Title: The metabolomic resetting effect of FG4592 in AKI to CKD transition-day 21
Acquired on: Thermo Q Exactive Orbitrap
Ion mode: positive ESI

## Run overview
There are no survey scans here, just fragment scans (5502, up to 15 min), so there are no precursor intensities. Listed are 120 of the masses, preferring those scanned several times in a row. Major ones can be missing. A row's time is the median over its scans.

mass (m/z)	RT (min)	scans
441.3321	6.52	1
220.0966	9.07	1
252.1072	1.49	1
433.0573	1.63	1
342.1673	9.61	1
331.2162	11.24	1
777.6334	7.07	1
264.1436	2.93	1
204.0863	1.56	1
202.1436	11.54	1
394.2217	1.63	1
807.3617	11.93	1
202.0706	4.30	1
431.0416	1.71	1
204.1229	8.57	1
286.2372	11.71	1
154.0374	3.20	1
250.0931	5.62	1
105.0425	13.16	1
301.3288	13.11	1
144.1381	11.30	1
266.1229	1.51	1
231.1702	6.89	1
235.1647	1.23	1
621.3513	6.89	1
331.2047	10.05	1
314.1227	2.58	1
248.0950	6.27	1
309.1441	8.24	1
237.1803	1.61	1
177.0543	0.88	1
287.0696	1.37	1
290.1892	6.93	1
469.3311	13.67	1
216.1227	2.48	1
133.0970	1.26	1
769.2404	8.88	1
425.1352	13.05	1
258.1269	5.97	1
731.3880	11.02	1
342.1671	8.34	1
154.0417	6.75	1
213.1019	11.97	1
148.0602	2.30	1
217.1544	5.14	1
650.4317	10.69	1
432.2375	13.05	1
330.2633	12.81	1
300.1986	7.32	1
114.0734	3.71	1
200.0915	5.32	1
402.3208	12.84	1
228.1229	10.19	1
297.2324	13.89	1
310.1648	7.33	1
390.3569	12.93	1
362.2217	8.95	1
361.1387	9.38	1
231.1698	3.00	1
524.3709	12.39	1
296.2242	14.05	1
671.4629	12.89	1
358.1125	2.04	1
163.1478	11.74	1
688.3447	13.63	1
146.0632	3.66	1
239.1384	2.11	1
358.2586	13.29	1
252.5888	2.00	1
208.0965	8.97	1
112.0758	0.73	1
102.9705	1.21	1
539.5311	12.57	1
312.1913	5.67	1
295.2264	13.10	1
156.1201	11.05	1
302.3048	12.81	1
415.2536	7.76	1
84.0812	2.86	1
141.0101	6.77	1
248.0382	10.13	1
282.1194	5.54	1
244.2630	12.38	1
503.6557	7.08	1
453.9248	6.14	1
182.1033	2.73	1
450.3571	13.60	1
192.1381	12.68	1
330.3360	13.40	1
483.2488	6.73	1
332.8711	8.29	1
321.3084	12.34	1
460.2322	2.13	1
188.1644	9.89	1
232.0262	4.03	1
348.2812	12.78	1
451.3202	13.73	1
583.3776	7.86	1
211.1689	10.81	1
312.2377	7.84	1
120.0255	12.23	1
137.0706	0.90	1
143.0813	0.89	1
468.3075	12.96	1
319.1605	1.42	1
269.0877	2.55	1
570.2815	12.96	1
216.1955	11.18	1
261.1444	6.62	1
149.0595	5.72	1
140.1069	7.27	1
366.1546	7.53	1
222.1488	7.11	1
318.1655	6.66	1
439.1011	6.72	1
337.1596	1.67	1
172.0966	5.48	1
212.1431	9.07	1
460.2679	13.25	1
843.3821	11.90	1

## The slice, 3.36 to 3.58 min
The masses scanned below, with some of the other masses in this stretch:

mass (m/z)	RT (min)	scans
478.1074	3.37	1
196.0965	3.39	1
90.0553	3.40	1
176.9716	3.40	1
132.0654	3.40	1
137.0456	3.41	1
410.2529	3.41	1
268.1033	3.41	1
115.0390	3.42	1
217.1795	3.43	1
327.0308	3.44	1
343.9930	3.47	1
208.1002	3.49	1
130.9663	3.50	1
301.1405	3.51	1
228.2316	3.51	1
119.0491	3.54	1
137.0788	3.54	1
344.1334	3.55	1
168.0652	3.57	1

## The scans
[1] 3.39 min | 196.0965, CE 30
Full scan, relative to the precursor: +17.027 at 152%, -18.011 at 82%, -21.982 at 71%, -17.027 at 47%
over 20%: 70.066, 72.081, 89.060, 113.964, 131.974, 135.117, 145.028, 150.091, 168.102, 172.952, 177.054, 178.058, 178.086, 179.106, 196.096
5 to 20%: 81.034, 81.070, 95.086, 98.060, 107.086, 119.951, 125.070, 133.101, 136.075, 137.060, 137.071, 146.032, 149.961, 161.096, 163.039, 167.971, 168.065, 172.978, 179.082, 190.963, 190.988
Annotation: Tentative composition C10H14NO3+.

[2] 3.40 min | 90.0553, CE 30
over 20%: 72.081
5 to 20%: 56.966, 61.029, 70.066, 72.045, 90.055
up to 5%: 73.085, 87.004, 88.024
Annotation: Ion formula C3H8NO2+; adduct and structure open. Some main peaks are unassigned, so the spectrum may be mixed. The spectrum may be mixed.

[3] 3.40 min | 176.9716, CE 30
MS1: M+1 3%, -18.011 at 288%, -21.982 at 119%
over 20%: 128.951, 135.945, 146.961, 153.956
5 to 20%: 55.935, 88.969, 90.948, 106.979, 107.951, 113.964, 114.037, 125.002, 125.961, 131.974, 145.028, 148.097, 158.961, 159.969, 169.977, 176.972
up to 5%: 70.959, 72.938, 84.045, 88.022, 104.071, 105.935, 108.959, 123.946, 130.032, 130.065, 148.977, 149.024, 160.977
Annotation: Likely inorganic or metal-containing ion. (p = 0.80)

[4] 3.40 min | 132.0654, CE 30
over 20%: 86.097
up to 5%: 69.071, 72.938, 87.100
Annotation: Tentative composition C5H10NO3+. Some main peaks are unassigned, so the spectrum may be mixed. The spectrum may be mixed.

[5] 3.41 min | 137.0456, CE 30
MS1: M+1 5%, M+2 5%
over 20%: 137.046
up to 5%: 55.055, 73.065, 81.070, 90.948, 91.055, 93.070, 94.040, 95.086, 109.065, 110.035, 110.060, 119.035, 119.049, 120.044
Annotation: Ion formula C5H5N4O+; adduct and structure open.

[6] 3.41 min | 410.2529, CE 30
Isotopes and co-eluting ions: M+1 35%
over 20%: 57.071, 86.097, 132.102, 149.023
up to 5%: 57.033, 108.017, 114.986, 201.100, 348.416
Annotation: Tentative composition C22H36NO6+. (p = 0.83).
Assigned peaks:
- 57.071 C4H9+
- 86.097 C5H12N+
- 132.102 C6H14NO2+
- 149.023 C8H5O3+

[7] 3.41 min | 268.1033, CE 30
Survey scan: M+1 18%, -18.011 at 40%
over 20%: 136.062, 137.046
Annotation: [M+H]+ of C10H13N5O4; probably Adenosine, Nc1ncnc2c1ncn2C1OC(CO)C(O)C1O or a near isomer. (p = 0.76). Class: Purine nucleosides.
Structure candidates for C10H13N5O4 [M+H]+, most likely first:
- Adenosine, Nc1ncnc2c1ncn2C1OC(CO)C(O)C1O, p=38%
- none of these, p=62%
Assigned peaks:
- 136.062 C5H6N5+ (loss of C5H8O4)
- 137.046 C5H5N4O+ (loss of C5H9NO3)

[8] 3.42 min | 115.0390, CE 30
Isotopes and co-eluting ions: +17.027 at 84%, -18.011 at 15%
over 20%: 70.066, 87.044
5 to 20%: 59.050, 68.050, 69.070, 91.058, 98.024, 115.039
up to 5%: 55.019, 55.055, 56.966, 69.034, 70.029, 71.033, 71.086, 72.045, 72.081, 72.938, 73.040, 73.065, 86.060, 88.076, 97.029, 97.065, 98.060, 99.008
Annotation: Precursor loses CO to 87.044. Small ions: 87.044 C4H7O2+, 59.050 C3H7O+. No formula scored well. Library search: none.

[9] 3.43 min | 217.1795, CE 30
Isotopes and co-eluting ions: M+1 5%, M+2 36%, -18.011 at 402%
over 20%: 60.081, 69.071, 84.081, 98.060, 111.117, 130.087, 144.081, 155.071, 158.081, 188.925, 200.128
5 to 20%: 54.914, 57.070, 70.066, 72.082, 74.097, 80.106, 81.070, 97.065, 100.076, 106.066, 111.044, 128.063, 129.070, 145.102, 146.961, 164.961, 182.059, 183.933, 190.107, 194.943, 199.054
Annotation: Small ions: 111.117 C8H15+, 69.071 C5H9+, 57.070 C4H9+. No formula scored well. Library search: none.

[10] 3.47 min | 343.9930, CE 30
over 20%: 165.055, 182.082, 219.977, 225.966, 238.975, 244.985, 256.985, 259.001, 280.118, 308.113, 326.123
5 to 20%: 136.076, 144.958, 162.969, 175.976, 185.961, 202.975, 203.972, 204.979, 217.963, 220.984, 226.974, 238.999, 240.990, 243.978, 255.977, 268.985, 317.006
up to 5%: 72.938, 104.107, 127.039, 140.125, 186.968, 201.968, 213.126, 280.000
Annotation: Likely inorganic or metal-containing ion. (p = 0.80)

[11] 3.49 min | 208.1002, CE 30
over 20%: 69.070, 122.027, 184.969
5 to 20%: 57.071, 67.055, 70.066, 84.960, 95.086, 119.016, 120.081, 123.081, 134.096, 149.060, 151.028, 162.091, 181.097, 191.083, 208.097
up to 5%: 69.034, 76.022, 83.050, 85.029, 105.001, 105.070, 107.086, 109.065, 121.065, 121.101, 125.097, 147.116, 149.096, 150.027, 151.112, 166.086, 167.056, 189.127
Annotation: Tentative composition C8H18NO3S+. This spectrum alone may not be enough to confirm it. (p = 0.81).
Structure candidates for C8H17NO3S [M+H]+, most likely first:
- Felinine, CC(C)(CCO)SCC(N)C(=O)O, p=52%
- 3-sulfanylpentan-1-ol-cysteine, CCC(CCO)SCC(N)C(=O)O, p=3%
- S-(4-hydroxy-3-methylbutan-2-yl)-cysteine, CC(CO)C(C)SCC(N)C(=O)O, p=3%
- none of these, p=42%
Assigned peaks:
- 57.071 C4H9+ (loss of C4H9NO3S)
- 67.055 C5H7+
- 69.070 C5H9+ (loss of C3H9NO3S)
- 70.066 C4H8N+ (loss of C4H10O3S)
- 85.029 C4H5O2+
- 95.086 C7H11+
- 119.016 C4H7O2S+ (loss of C4H11NO)
- 120.081 C8H10N+
- 121.065 C8H9O+
- 122.027 C3H8NO2S+ (loss of C5H10O)
- 123.081 C8H11O+

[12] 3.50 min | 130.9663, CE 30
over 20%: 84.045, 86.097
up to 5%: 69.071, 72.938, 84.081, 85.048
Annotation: No formula scored well. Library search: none. The spectrum may be mixed.

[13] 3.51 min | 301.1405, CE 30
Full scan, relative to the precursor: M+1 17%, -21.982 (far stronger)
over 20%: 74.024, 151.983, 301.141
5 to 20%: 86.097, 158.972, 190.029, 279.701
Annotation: Small ions: 86.097 C5H12N+, 74.024 C2H4NO2+. No formula scored well. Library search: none.

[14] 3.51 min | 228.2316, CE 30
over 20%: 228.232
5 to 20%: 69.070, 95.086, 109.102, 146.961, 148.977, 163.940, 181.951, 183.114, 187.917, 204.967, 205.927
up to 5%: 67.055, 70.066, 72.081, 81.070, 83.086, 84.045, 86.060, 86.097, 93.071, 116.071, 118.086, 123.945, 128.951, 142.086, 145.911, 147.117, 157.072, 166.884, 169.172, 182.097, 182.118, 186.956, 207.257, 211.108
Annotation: Tentative composition C14H30NO+. This spectrum alone may not be enough to confirm it. The spectrum may be mixed.

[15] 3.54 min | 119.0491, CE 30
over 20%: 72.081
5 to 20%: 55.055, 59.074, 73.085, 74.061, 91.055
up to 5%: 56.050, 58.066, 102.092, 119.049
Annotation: Tentative composition C8H7O+. Some main peaks are unassigned, so the spectrum may be mixed. The spectrum may be mixed.

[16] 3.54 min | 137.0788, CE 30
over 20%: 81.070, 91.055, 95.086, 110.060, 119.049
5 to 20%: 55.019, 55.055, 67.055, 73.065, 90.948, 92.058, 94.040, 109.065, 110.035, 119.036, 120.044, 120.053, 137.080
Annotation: Ion formula C8H10NO+; adduct and structure open. What was isolated is the M+1 isotope of that ion. (p = 0.98) The spectrum may be mixed.

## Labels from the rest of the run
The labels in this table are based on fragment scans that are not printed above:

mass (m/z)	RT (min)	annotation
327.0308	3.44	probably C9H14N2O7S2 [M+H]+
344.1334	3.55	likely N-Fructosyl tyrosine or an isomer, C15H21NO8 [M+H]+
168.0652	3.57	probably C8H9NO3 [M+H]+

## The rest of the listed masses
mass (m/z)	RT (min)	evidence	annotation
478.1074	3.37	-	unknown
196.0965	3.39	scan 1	tentatively C10H14NO3+
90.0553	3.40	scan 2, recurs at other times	probably C3H8NO2+ (the spectrum may be mixed) (perhaps background, or a peak's tail)
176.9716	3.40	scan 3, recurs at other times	probably an inorganic or metal-containing ion (perhaps background, or a peak's tail)
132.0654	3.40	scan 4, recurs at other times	tentatively C5H10NO3+ (the spectrum may be mixed) (perhaps background, or a peak's tail)
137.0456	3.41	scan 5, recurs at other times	probably C5H5N4O+ (perhaps background, or a peak's tail)
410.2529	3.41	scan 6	tentatively C22H36NO6+
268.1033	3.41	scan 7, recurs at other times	likely Adenosine or an isomer, C10H13N5O4 [M+H]+ (perhaps background, or a peak's tail)
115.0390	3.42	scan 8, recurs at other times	unknown (perhaps background, or a peak's tail)
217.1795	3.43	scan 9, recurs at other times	unknown (perhaps background, or a peak's tail)
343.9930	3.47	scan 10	probably an inorganic or metal-containing ion
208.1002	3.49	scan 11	tentatively C8H18NO3S+
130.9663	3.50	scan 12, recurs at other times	unknown (perhaps background, or a peak's tail)
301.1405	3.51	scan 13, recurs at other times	unknown (perhaps background, or a peak's tail)
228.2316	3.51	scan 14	tentatively C14H30NO+ (the spectrum may be mixed)
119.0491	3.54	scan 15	tentatively C8H7O+ (the spectrum may be mixed)
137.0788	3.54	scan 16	perhaps an isotope peak of C8H10NO+